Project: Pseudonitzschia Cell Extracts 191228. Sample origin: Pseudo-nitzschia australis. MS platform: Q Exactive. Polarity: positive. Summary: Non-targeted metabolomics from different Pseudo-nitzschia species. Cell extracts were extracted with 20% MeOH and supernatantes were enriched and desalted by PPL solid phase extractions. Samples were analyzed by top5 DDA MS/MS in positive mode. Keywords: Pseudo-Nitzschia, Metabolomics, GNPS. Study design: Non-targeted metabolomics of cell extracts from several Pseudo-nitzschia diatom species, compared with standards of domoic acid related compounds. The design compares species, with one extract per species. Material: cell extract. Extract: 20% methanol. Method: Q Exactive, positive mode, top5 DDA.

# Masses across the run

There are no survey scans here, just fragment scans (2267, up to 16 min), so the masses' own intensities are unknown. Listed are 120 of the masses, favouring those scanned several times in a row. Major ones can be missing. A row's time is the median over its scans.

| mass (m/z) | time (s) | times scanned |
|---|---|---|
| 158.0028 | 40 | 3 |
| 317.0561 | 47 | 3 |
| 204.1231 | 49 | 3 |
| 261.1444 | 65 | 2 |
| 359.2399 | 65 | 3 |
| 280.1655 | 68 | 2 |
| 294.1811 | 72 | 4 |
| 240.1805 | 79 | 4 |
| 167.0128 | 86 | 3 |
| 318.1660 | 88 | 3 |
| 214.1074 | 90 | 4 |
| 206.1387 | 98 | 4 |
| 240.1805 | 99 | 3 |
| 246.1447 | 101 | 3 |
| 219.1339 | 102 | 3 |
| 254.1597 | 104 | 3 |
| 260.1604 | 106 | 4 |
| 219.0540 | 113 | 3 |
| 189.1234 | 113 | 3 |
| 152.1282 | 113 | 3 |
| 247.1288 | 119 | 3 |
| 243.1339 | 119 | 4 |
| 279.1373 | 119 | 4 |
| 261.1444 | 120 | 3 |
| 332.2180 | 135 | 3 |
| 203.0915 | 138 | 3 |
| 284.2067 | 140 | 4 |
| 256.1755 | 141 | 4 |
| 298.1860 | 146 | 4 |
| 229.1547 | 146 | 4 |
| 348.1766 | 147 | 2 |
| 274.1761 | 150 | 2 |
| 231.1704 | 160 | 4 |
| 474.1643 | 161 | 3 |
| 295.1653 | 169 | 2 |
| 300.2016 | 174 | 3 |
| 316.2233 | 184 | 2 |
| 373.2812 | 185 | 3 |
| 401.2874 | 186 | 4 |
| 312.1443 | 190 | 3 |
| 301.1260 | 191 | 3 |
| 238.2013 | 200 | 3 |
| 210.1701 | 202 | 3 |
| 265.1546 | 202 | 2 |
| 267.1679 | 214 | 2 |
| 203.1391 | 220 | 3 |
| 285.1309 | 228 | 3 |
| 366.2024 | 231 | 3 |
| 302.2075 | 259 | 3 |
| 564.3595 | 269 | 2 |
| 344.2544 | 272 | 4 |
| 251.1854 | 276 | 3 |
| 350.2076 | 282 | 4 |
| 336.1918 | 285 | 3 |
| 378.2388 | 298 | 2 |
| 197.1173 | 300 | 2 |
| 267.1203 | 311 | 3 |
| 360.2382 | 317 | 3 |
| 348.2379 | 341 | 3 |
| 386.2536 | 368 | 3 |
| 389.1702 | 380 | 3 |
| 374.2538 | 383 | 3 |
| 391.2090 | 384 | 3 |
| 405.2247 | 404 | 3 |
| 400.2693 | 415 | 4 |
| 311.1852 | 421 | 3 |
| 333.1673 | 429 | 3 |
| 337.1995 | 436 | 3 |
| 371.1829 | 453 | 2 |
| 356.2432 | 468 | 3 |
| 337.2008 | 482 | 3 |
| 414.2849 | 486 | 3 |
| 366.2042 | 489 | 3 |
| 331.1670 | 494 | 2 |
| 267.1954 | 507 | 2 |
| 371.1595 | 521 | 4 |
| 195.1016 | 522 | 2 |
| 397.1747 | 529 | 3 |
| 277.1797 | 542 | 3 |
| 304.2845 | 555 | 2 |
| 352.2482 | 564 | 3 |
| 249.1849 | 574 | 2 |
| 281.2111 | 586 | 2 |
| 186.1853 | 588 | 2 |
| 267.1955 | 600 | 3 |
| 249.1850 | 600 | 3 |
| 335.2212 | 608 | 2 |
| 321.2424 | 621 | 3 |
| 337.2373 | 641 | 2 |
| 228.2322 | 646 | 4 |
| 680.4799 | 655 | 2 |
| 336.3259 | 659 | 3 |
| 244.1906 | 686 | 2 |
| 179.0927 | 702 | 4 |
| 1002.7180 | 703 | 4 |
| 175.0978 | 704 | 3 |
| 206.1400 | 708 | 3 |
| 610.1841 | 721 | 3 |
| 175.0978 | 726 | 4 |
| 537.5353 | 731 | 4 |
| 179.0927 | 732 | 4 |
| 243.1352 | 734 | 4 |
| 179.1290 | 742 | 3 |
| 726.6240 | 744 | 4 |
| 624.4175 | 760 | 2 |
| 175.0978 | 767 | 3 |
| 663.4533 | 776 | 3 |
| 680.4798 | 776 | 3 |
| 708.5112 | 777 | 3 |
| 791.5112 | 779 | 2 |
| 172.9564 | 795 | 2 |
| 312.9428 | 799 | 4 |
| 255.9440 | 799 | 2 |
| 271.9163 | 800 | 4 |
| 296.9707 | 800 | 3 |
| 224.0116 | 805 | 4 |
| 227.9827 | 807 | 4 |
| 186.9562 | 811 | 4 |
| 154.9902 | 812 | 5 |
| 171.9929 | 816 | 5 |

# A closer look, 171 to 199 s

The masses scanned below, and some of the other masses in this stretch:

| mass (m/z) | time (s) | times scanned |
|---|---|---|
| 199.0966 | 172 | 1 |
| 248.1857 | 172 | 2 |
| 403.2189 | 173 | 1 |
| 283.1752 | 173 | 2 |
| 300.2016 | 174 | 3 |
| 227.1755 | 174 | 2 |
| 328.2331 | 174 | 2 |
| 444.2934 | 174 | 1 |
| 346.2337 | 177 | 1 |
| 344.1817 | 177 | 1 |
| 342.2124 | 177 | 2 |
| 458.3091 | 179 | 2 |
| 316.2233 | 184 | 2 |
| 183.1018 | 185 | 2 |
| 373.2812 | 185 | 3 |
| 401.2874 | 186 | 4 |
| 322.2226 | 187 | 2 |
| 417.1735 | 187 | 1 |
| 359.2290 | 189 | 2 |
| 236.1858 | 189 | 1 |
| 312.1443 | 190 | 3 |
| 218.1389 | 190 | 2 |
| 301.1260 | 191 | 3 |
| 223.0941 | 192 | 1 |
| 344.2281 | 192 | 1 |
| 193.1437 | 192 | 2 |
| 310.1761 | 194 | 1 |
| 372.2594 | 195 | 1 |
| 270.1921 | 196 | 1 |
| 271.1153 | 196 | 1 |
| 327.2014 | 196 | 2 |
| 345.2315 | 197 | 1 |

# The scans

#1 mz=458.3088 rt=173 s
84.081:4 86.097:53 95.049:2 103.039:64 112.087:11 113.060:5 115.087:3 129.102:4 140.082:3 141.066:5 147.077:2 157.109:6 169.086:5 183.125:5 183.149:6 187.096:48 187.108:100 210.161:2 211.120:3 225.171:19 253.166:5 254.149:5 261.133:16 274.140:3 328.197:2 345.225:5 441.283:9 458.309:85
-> Low-mass fragments fit 157.109 C6H13N4O+, 112.087 C5H10N3+, 103.039 C4H7O3+, 86.097 C5H12N+. Possible markers: 86.097 (leucine or isoleucine immonium).

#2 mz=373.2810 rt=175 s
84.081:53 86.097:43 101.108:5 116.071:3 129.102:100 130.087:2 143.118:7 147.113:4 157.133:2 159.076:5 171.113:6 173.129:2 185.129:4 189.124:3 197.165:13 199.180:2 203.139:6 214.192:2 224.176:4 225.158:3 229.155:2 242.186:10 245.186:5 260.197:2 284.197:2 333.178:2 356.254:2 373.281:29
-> [M+H]+ of C18H36N4O4; a weak lead is Leu-Lys-Leu, CC(C)CC(N)C(=O)NC(CCCCN)C(=O)NC(CC(C)C)C(=O)O or something close to it.
Peaks: m/z 84.081 C5H10N+; m/z 86.097 C5H12N+; m/z 101.108 C5H13N2+; m/z 129.102 C6H13N2O+; m/z 143.118 C7H15N2O+; m/z 159.076 C6H11N2O3+; m/z 171.113 C8H15N2O2+; m/z 197.165 C11H21N2O+; m/z 203.139 C9H19N2O3+; m/z 242.186 C12H24N3O2+; m/z 245.186 C12H25N2O3+; m/z 373.281 C18H37N4O4+ (precursor)

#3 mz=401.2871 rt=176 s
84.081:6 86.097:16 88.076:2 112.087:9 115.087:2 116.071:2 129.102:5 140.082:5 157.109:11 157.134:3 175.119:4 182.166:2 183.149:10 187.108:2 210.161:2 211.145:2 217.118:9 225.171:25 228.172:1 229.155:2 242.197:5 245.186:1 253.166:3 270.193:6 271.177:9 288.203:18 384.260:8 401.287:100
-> [M+H]+ of C18H36N6O4; probably isoleucylleucylarginine, CCC(C)C(N)C(=O)NC(CC(C)C)C(=O)NC(CCCN=C(N)N)C(=O)O or a near isomer. Likely class: Polypeptides.
Peaks: m/z 84.081 C5H10N+; m/z 86.097 C5H12N+; m/z 88.076 C4H10NO+; m/z 112.087 C5H10N3+; m/z 115.087 C5H11N2O+; m/z 116.071 C5H10NO2+; m/z 129.102 C6H13N2O+; m/z 140.082 C6H10N3O+; m/z 157.109 C6H13N4O+; m/z 157.134 C8H17N2O+; m/z 175.119 C6H15N4O2+; m/z 182.166 C10H20N3+; m/z 183.149 C10H19N2O+; m/z 187.108 C8H15N2O3+; m/z 210.161 C11H20N3O+; m/z 211.145 C11H19N2O2+; m/z 217.118 C9H17N2O4+; m/z 225.171 C11H21N4O+; m/z 229.155 C11H21N2O3+; m/z 242.197 C11H24N5O+; m/z 245.186 C12H25N2O3+; m/z 253.166 C12H21N4O2+; m/z 270.193 C12H24N5O2+; m/z 271.177 C12H23N4O3+; m/z 288.203 C12H26N5O3+; m/z 384.260 C18H34N5O4+ (loss of NH3); m/z 401.287 C18H37N6O4+ (precursor)

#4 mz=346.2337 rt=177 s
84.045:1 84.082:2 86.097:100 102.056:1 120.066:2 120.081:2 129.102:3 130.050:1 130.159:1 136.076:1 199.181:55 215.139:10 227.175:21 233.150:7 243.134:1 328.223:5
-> [M+H]+ of C16H31N3O5; a weak lead is Leu-Leu-Thr, CC(C)CC(N)C(=O)NC(CC(C)C)C(=O)NC(C(=O)O)C(C)O or something close to it. Likely class: Polypeptides.
Peaks: m/z 86.097 C5H12N+; m/z 199.181 C11H23N2O+; m/z 215.139 C10H19N2O3+; m/z 227.175 C12H23N2O2+; m/z 233.150 C10H21N2O4+; m/z 328.223 C16H30N3O4+ (loss of H2O)

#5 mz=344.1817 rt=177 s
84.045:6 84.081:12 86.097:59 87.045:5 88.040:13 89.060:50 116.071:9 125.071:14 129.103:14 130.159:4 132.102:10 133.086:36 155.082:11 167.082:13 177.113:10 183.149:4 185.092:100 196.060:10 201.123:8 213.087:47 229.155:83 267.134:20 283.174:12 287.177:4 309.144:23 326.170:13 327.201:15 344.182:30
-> [M+H]+ of C15H25N3O6; a weak lead is Asp-Pro-Ile, CCC(C)C(NC(=O)C1CCCN1C(=O)C(N)CC(=O)O)C(=O)O or something close to it.
Peaks: m/z 84.045 C4H6NO+; m/z 84.081 C5H10N+; m/z 86.097 C5H12N+; m/z 87.045 C4H7O2+; m/z 88.040 C3H6NO2+; m/z 89.060 C4H9O2+; m/z 116.071 C5H10NO2+; m/z 125.071 C6H9N2O+; m/z 129.103 C6H13N2O+; m/z 130.159 C8H20N+; m/z 132.102 C6H14NO2+; m/z 133.086 C6H13O3+; m/z 155.082 C7H11N2O2+; m/z 167.082 C8H11N2O2+; m/z 177.113 C8H17O4+; m/z 185.092 C8H13N2O3+; m/z 196.060 C9H10NO4+; m/z 201.123 C9H17N2O3+; m/z 213.087 C9H13N2O4+; m/z 229.155 C11H21N2O3+; m/z 267.134 C13H19N2O4+ (loss of C2H7NO2); m/z 309.144 C15H21N2O5+ (loss of H2O + NH3); m/z 344.182 C15H26N3O6+ (precursor)
Possible structures for C15H25N3O6 [M+H]+ (probability): Asp-Pro-Ile, CCC(C)C(NC(=O)C1CCCN1C(=O)C(N)CC(=O)O)C(=O)O (0.34); Asp-Pro-Leu, CC(C)CC(NC(=O)C1CCCN1C(=O)C(N)CC(=O)O)C(=O)O (0.16); not listed (0.50)

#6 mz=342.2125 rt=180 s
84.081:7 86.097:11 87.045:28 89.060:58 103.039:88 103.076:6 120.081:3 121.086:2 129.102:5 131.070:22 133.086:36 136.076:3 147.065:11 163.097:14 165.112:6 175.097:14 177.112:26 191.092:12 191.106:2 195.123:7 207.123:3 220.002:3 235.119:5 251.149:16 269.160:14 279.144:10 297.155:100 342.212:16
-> [M+NH4]+ of C14H28O8; a weak lead is CCOC(=O)COCCOCCOCCOCCOCCO or something close to it.
Peaks: m/z 87.045 C4H7O2+; m/z 89.060 C4H9O2+; m/z 103.039 C4H7O3+; m/z 103.076 C5H11O2+; m/z 131.070 C6H11O3+; m/z 133.086 C6H13O3+; m/z 147.065 C6H11O4+; m/z 163.097 C7H15O4+; m/z 165.112 C7H17O4+; m/z 175.097 C8H15O4+; m/z 177.112 C8H17O4+; m/z 195.123 C8H19O5+; m/z 251.149 C11H23O6+ (loss of C3H9NO2); m/z 269.160 C11H25O7+ (loss of C3H7NO); m/z 279.144 C12H23O7+; m/z 297.155 C12H25O8+ (loss of C2H7N); m/z 342.212 C14H32NO8+ (precursor)
Possible structures for C14H28O8 [M+NH4]+ (probability): CCOC(=O)COCCOCCOCCOCCOCCO (0.42); not listed (0.58)

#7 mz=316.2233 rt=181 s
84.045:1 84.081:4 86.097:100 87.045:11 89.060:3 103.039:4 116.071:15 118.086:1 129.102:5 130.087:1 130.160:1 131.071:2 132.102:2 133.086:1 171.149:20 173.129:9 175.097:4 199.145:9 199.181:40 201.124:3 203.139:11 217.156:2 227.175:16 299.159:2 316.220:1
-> Ion C15H30N3O4+, likely [M+H]+ of C15H29N3O4; structure open.
Peaks: m/z 84.081 C5H10N+; m/z 86.097 C5H12N+; m/z 87.045 C4H7O2+; m/z 116.071 C5H10NO2+; m/z 129.102 C6H13N2O+; m/z 171.149 C9H19N2O+; m/z 173.129 C8H17N2O2+; m/z 199.145 C10H19N2O2+; m/z 199.181 C11H23N2O+; m/z 203.139 C9H19N2O3+; m/z 227.175 C12H23N2O2+ (loss of C3H7NO2); m/z 316.220 C15H30N3O4+ (precursor)
Possible structures for C15H29N3O4 [M+H]+ (probability): Leu-Leu-Ala, CC(C)CC(N)C(=O)NC(CC(C)C)C(=O)NC(C)C(=O)O (0.14); Leu-Ile-Ala, CCC(C)C(NC(=O)C(N)CC(C)C)C(=O)NC(C)C(=O)O (0.06); Ile-Leu-Ala, CCC(C)C(N)C(=O)NC(CC(C)C)C(=O)NC(C)C(=O)O (0.05); Ile-Ile-Ala, CCC(C)C(N)C(=O)NC(C(=O)NC(C)C(=O)O)C(C)CC (0.04); not listed (0.71)

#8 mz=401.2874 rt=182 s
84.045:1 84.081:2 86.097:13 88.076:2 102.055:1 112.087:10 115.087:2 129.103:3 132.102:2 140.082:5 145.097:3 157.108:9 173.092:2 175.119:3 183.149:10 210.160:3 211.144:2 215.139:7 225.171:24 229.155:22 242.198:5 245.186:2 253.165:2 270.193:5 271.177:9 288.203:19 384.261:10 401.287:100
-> [M+H]+ of C18H36N6O4; probably isoleucylleucylarginine, CCC(C)C(N)C(=O)NC(CC(C)C)C(=O)NC(CCCN=C(N)N)C(=O)O or a near isomer. Likely class: Polypeptides.
Peaks: m/z 84.045 C4H6NO+; m/z 84.081 C5H10N+; m/z 86.097 C5H12N+; m/z 88.076 C4H10NO+; m/z 102.055 C4H8NO2+; m/z 112.087 C5H10N3+; m/z 115.087 C5H11N2O+; m/z 129.103 C6H13N2O+; m/z 132.102 C6H14NO2+; m/z 140.082 C6H10N3O+; m/z 145.097 C6H13N2O2+; m/z 157.108 C6H13N4O+; m/z 173.092 C7H13N2O3+; m/z 175.119 C6H15N4O2+; m/z 183.149 C10H19N2O+; m/z 210.160 C11H20N3O+; m/z 211.144 C11H19N2O2+; m/z 215.139 C10H19N2O3+; m/z 225.171 C11H21N4O+; m/z 229.155 C11H21N2O3+; m/z 242.198 C11H24N5O+; m/z 245.186 C12H25N2O3+; m/z 253.165 C12H21N4O2+; m/z 270.193 C12H24N5O2+; m/z 271.177 C12H23N4O3+; m/z 288.203 C12H26N5O3+; m/z 384.261 C18H34N5O4+ (loss of NH3); m/z 401.287 C18H37N6O4+ (precursor)

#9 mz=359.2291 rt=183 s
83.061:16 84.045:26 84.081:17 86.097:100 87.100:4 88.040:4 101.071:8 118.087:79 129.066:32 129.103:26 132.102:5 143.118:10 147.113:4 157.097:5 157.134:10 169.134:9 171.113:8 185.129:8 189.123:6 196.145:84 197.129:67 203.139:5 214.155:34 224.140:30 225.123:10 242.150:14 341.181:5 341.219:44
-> Ion C16H31N4O5+, likely [M+H]+ of C16H30N4O5; structure open.
Peaks: m/z 83.061 C4H7N2+; m/z 84.045 C4H6NO+; m/z 84.081 C5H10N+; m/z 86.097 C5H12N+; m/z 88.040 C3H6NO2+; m/z 101.071 C4H9N2O+; m/z 118.087 C5H12NO2+; m/z 129.066 C5H9N2O2+; m/z 129.103 C6H13N2O+; m/z 132.102 C6H14NO2+; m/z 143.118 C7H15N2O+; m/z 147.113 C6H15N2O2+; m/z 157.097 C7H13N2O2+; m/z 157.134 C8H17N2O+; m/z 169.134 C9H17N2O+; m/z 171.113 C8H15N2O2+; m/z 185.129 C9H17N2O2+; m/z 189.123 C8H17N2O3+; m/z 196.145 C10H18N3O+; m/z 197.129 C10H17N2O2+; m/z 203.139 C9H19N2O3+; m/z 214.155 C10H20N3O2+; m/z 224.140 C11H18N3O2+; m/z 225.123 C11H17N2O3+; m/z 242.150 C11H20N3O3+; m/z 341.219 C16H29N4O4+ (loss of H2O)

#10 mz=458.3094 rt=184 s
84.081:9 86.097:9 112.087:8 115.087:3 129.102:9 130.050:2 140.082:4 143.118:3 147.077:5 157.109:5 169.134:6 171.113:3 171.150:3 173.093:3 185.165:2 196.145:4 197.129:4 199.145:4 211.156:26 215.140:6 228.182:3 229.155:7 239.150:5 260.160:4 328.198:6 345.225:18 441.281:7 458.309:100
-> Low-mass fragments fit 173.093 C7H13N2O3+, 171.150 C9H19N2O+, 171.113 C8H15N2O2+, 169.134 C9H17N2O+, 157.109 C6H13N4O+, 147.077 C5H11N2O3+, 143.118 C7H15N2O+, 140.082 C6H10N3O+, 130.050 C5H8NO3+, 129.102 C6H13N2O+, 115.087 C5H11N2O+, 112.087 C5H10N3+, 86.097 C5H12N+. Possible markers: 86.097 (leucine or isoleucine immonium).

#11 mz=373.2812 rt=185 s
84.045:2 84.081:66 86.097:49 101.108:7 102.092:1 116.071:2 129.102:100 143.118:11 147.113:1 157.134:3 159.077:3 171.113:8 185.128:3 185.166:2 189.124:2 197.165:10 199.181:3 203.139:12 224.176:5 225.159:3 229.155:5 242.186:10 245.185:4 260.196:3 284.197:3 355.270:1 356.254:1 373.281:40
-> [M+H]+ of C18H36N4O4; a weak lead is Leu-Lys-Leu, CC(C)CC(N)C(=O)NC(CCCCN)C(=O)NC(CC(C)C)C(=O)O or something close to it.
Peaks: m/z 84.081 C5H10N+; m/z 86.097 C5H12N+; m/z 101.108 C5H13N2+; m/z 129.102 C6H13N2O+; m/z 143.118 C7H15N2O+; m/z 171.113 C8H15N2O2+; m/z 197.165 C11H21N2O+; m/z 203.139 C9H19N2O3+; m/z 224.176 C12H22N3O+; m/z 229.155 C11H21N2O3+; m/z 242.186 C12H24N3O2+; m/z 373.281 C18H37N4O4+ (precursor)

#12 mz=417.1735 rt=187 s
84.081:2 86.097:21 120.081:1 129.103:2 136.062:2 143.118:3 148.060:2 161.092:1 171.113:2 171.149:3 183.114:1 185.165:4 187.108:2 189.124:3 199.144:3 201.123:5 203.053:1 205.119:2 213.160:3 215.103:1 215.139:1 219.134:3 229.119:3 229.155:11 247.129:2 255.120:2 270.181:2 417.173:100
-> Low-mass fragments fit 171.149 C9H19N2O+, 171.113 C8H15N2O2+, 161.092 C6H13N2O3+, 143.118 C7H15N2O+, 136.062 C5H6N5+, 129.103 C6H13N2O+, 120.081 C8H10N+, 86.097 C5H12N+, 84.081 C5H10N+. Possible markers: 86.097 (leucine or isoleucine immonium).

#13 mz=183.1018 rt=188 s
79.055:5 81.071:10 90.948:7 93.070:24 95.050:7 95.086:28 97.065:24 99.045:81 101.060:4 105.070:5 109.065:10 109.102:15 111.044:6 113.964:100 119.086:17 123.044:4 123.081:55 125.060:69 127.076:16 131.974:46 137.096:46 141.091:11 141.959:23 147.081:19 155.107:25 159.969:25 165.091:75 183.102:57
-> Ion C10H15O3+, likely [M+H]+ of C10H14O3; structure open.
Peaks: m/z 79.055 C6H7+; m/z 81.071 C6H9+; m/z 93.070 C7H9+ (loss of C3H6O3); m/z 95.050 C6H7O+ (loss of C4H8O2); m/z 95.086 C7H11+ (loss of C3H4O3); m/z 97.065 C6H9O+ (loss of C4H6O2); m/z 99.045 C5H7O2+ (loss of C5H8O); m/z 101.060 C5H9O2+ (loss of C5H6O); m/z 105.070 C8H9+ (loss of C2H6O3); m/z 109.065 C7H9O+ (loss of C3H6O2); m/z 109.102 C8H13+ (loss of C2H2O3); m/z 111.044 C6H7O2+ (loss of C4H8O); m/z 119.086 C9H11+ (loss of CH2O2 + H2O); m/z 123.081 C8H11O+ (loss of C2H4O2); m/z 125.060 C7H9O2+ (loss of C3H6O); m/z 127.076 C7H11O2+ (loss of C3H4O); m/z 137.096 C9H13O+ (loss of CH2O2); m/z 141.091 C8H13O2+ (loss of C2H2O); m/z 147.081 C10H11O+ (loss of 2 H2O); m/z 155.107 C9H15O2+ (loss of CO); m/z 165.091 C10H13O2+ (loss of H2O); m/z 183.102 C10H15O3+ (precursor)

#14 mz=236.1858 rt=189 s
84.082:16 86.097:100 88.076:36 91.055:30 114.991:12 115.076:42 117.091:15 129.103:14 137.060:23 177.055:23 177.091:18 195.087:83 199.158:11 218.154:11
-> Tentative composition C11H26NO4+.
Peaks: m/z 84.082 C5H10N+; m/z 86.097 C5H12N+; m/z 88.076 C4H10NO+; m/z 91.055 C7H7+; m/z 115.076 C6H11O2+; m/z 117.091 C6H13O2+

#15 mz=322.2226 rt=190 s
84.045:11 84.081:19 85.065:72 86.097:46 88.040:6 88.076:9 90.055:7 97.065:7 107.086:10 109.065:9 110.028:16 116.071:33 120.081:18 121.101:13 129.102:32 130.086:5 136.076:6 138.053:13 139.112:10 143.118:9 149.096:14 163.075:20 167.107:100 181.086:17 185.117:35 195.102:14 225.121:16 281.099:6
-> The ion is C15H32NO6+. A better scan would help confirm this.
Peaks: m/z 85.065 C5H9O+; m/z 97.065 C6H9O+; m/z 107.086 C8H11+; m/z 109.065 C7H9O+; m/z 121.101 C9H13+; m/z 139.112 C9H15O+; m/z 149.096 C10H13O+; m/z 163.075 C10H11O2+; m/z 167.107 C10H15O2+

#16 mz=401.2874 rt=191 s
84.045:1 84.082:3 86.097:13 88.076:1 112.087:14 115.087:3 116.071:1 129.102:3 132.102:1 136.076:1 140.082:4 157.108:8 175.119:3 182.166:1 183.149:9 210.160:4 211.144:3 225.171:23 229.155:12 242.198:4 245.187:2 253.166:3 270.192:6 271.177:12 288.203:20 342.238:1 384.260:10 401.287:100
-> [M+H]+ of C18H36N6O4; probably isoleucylleucylarginine, CCC(C)C(N)C(=O)NC(CC(C)C)C(=O)NC(CCCN=C(N)N)C(=O)O or a near isomer. Likely class: Polypeptides.
Peaks: m/z 84.045 C4H6NO+; m/z 84.082 C5H10N+; m/z 86.097 C5H12N+; m/z 88.076 C4H10NO+; m/z 112.087 C5H10N3+; m/z 115.087 C5H11N2O+; m/z 116.071 C5H10NO2+; m/z 129.102 C6H13N2O+; m/z 132.102 C6H14NO2+; m/z 136.076 C8H10NO+; m/z 140.082 C6H10N3O+; m/z 157.108 C6H13N4O+; m/z 175.119 C6H15N4O2+; m/z 182.166 C10H20N3+; m/z 183.149 C10H19N2O+; m/z 210.160 C11H20N3O+; m/z 211.144 C11H19N2O2+; m/z 225.171 C11H21N4O+; m/z 229.155 C11H21N2O3+; m/z 242.198 C11H24N5O+; m/z 245.187 C12H25N2O3+; m/z 253.166 C12H21N4O2+; m/z 270.192 C12H24N5O2+; m/z 271.177 C12H23N4O3+; m/z 288.203 C12H26N5O3+; m/z 384.260 C18H34N5O4+ (loss of NH3); m/z 401.287 C18H37N6O4+ (precursor)

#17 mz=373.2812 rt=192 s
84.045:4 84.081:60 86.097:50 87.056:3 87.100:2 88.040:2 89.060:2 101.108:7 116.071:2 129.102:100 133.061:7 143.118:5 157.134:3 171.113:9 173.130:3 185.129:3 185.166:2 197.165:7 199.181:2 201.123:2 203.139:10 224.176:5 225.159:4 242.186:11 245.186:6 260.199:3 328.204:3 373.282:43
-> [M+H]+ of C18H36N4O4; a weak lead is Leu-Lys-Leu, CC(C)CC(N)C(=O)NC(CCCCN)C(=O)NC(CC(C)C)C(=O)O or something close to it. Likely class: Polypeptides.
Peaks: m/z 84.081 C5H10N+; m/z 86.097 C5H12N+; m/z 101.108 C5H13N2+; m/z 129.102 C6H13N2O+; m/z 133.061 C4H9N2O3+; m/z 143.118 C7H15N2O+; m/z 171.113 C8H15N2O2+; m/z 197.165 C11H21N2O+; m/z 203.139 C9H19N2O3+; m/z 224.176 C12H22N3O+; m/z 242.186 C12H24N3O2+; m/z 245.186 C12H25N2O3+; m/z 373.282 C18H37N4O4+ (precursor)

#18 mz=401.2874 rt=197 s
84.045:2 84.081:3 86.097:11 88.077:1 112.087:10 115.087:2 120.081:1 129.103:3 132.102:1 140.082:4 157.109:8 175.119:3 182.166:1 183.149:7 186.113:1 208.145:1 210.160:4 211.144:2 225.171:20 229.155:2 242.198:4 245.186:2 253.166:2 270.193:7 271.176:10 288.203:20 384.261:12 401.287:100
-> [M+H]+ of C18H36N6O4; probably isoleucylleucylarginine, CCC(C)C(N)C(=O)NC(CC(C)C)C(=O)NC(CCCN=C(N)N)C(=O)O or a near isomer. Likely class: Polypeptides.
Peaks: m/z 84.045 C4H6NO+; m/z 84.081 C5H10N+; m/z 86.097 C5H12N+; m/z 88.077 C4H10NO+; m/z 112.087 C5H10N3+; m/z 115.087 C5H11N2O+; m/z 120.081 C8H10N+; m/z 129.103 C6H13N2O+; m/z 132.102 C6H14NO2+; m/z 140.082 C6H10N3O+; m/z 157.109 C6H13N4O+; m/z 175.119 C6H15N4O2+; m/z 182.166 C10H20N3+; m/z 183.149 C10H19N2O+; m/z 186.113 C9H16NO3+; m/z 208.145 C11H18N3O+; m/z 210.160 C11H20N3O+; m/z 211.144 C11H19N2O2+; m/z 225.171 C11H21N4O+; m/z 229.155 C11H21N2O3+; m/z 242.198 C11H24N5O+; m/z 245.186 C12H25N2O3+; m/z 253.166 C12H21N4O2+; m/z 270.193 C12H24N5O2+; m/z 271.176 C12H23N4O3+; m/z 288.203 C12H26N5O3+; m/z 384.261 C18H34N5O4+ (loss of NH3); m/z 401.287 C18H37N6O4+ (precursor)

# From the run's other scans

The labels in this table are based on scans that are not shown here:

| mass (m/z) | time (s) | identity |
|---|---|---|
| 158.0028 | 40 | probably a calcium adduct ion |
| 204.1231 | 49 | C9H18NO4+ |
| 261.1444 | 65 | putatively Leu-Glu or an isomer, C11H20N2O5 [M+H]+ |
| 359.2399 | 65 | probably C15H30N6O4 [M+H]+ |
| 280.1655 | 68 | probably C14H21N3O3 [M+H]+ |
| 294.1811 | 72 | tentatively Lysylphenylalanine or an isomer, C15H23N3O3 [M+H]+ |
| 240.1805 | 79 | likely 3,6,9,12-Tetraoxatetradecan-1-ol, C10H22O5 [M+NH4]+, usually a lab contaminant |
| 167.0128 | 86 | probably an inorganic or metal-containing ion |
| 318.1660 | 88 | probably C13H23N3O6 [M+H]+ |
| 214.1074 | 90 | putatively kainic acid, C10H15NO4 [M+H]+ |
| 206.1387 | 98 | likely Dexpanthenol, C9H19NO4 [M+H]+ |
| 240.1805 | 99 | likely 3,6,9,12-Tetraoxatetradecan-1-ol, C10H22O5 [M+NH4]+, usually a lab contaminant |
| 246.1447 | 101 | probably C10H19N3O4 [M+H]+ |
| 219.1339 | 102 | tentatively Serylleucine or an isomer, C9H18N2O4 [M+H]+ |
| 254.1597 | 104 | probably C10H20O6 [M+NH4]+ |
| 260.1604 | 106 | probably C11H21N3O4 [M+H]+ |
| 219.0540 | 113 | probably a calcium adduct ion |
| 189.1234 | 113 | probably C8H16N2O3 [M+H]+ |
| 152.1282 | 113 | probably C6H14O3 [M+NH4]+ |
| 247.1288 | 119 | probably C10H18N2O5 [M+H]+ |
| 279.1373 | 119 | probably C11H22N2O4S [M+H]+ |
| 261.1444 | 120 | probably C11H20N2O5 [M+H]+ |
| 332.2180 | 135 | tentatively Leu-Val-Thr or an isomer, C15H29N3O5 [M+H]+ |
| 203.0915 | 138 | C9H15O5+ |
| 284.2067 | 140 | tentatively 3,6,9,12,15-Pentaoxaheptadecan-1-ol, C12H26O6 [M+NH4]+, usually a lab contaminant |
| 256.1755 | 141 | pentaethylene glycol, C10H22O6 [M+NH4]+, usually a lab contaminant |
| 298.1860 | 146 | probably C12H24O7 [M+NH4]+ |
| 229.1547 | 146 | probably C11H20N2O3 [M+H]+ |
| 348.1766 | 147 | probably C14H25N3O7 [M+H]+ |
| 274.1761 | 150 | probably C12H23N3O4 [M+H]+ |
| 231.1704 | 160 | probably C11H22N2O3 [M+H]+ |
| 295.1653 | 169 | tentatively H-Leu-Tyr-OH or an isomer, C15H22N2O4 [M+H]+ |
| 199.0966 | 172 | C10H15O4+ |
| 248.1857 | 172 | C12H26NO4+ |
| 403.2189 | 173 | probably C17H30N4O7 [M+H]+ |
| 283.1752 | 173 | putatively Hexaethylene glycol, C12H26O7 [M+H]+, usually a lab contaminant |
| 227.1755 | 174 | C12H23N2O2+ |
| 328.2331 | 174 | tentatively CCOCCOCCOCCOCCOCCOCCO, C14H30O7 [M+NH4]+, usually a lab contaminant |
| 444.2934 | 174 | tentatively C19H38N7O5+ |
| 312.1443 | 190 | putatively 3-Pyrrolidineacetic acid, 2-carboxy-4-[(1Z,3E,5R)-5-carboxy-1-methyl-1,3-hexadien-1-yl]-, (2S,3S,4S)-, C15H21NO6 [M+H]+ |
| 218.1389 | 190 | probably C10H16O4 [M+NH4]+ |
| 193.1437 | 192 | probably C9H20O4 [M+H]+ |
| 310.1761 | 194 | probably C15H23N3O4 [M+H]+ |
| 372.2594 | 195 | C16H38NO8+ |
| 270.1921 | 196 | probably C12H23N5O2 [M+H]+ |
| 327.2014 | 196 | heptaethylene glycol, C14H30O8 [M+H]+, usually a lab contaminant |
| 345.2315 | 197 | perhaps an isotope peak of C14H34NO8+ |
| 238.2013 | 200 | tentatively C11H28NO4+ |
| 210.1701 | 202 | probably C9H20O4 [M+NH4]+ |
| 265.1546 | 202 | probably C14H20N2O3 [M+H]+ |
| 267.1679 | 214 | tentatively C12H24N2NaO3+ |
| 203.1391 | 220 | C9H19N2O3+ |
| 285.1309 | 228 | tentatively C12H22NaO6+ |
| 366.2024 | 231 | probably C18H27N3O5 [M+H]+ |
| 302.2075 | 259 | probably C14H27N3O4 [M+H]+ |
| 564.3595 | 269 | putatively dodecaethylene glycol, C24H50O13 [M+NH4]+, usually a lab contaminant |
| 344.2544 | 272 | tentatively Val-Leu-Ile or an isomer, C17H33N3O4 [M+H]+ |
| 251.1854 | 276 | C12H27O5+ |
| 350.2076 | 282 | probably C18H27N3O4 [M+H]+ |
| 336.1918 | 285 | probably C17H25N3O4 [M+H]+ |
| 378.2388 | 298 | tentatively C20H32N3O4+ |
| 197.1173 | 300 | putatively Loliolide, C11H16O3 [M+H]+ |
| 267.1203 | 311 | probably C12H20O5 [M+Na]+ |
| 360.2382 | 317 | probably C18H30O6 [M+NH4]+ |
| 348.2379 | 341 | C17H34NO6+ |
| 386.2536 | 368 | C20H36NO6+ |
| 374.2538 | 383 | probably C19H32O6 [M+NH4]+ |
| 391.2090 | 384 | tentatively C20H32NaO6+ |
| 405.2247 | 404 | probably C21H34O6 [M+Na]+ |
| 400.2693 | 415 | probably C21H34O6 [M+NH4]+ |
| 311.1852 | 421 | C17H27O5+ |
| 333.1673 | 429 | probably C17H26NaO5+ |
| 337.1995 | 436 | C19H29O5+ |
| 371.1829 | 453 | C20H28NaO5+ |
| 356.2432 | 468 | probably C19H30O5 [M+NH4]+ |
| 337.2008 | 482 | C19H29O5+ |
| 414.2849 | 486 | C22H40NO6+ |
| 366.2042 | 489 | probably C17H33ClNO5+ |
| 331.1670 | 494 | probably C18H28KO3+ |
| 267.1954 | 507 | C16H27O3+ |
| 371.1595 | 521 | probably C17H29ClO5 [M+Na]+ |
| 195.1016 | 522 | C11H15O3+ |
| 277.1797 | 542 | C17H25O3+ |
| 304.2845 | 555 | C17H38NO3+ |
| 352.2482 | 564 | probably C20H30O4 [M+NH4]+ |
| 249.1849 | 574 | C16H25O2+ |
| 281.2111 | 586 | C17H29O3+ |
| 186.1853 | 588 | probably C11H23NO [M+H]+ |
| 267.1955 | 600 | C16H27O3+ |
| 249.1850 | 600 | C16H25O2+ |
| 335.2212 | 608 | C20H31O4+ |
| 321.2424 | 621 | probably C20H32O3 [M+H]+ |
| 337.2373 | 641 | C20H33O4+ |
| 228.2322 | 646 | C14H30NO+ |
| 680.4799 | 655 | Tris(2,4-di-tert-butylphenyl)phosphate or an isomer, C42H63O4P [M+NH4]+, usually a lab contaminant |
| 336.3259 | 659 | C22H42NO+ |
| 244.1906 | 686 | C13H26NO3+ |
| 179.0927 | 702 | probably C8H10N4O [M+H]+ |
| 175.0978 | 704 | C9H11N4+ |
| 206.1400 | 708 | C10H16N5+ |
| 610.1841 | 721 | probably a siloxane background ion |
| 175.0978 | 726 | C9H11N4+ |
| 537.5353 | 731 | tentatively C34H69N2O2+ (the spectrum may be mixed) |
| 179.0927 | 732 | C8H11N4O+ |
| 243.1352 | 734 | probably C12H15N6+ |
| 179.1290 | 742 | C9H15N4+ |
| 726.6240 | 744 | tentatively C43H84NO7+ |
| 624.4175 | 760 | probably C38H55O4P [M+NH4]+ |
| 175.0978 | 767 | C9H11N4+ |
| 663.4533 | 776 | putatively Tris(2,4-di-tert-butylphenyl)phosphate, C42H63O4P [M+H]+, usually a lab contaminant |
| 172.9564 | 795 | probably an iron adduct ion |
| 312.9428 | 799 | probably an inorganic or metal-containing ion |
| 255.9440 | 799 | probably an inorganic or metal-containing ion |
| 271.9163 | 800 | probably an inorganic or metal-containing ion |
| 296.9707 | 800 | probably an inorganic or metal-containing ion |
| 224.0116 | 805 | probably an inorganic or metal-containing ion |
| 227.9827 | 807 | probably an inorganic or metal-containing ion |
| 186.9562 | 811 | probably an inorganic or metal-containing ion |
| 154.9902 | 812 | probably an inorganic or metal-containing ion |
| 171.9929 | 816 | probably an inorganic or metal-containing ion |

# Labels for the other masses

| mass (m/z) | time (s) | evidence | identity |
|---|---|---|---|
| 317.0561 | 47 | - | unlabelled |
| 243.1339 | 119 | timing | probably [M+H-H2O]+ of the molecule that gives 261.1444 (C11H20N2O5) |
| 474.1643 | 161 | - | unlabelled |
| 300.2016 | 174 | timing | probably [M+NH4]+ of the molecule that gives 283.1752 (putatively Hexaethylene glycol), usually a lab contaminant |
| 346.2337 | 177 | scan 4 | tentatively Leu-Leu-Thr or an isomer, C16H31N3O5 [M+H]+ |
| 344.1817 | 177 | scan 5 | tentatively Asp-Pro-Ile or an isomer, C15H25N3O6 [M+H]+ |
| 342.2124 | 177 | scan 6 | tentatively CCOC(=O)COCCOCCOCCOCCOCCO or an isomer, C14H28O8 [M+NH4]+, usually a lab contaminant |
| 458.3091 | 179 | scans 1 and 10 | unlabelled |
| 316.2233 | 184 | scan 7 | probably C15H29N3O4 [M+H]+ |
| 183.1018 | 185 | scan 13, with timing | probably [M+H-H2O]+ of the molecule that gives 218.1389 (C10H16O4) |
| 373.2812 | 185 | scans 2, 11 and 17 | tentatively Leu-Lys-Leu or an isomer, C18H36N4O4 [M+H]+ |
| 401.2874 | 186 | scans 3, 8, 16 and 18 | likely isoleucylleucylarginine or an isomer, C18H36N6O4 [M+H]+ |
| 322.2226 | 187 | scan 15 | probably C15H32NO6+ |
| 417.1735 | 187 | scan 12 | unlabelled |
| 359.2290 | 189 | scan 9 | probably C16H30N4O5 [M+H]+ |
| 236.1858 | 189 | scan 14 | tentatively C11H26NO4+ |
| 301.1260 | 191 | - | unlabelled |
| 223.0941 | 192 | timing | probably [M+Na]+ of the molecule that gives 218.1389 (C10H16O4) |
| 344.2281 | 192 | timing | probably [M+NH4]+ of the molecule that gives 327.2014 (heptaethylene glycol), usually a lab contaminant |
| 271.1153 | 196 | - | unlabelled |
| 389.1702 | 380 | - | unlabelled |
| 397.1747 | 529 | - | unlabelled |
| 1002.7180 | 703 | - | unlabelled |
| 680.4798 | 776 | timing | probably [M+NH4]+ of the molecule that gives 663.4533 (putatively Tris(2,4-di-tert-butylphenyl)phosphate), usually a lab contaminant |
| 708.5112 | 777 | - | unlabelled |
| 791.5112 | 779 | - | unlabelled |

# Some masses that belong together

- At 120 s, 2 masses probably come from one molecule, C11H20N2O5: 261.1444 [M+H]+ and 243.1339 [M+H-H2O]+.
- At 173 s, 2 masses probably come from one molecule, putatively Hexaethylene glycol (C12H26O7), usually a lab contaminant: 283.1752 [M+H]+ and 300.2016 [M+NH4]+.
- At 190 s, 3 masses probably come from one molecule, C10H16O4: 218.1389 [M+NH4]+, 223.0941 [M+Na]+ and 183.1018 [M+H-H2O]+.
- At 196 s, 2 masses probably come from one molecule, heptaethylene glycol (C14H30O8), usually a lab contaminant: 327.2014 [M+H]+ and 344.2281 [M+NH4]+.
- At 776 s, 2 masses probably come from one molecule, putatively Tris(2,4-di-tert-butylphenyl)phosphate (C42H63O4P), usually a lab contaminant: 663.4533 [M+H]+ and 680.4798 [M+NH4]+.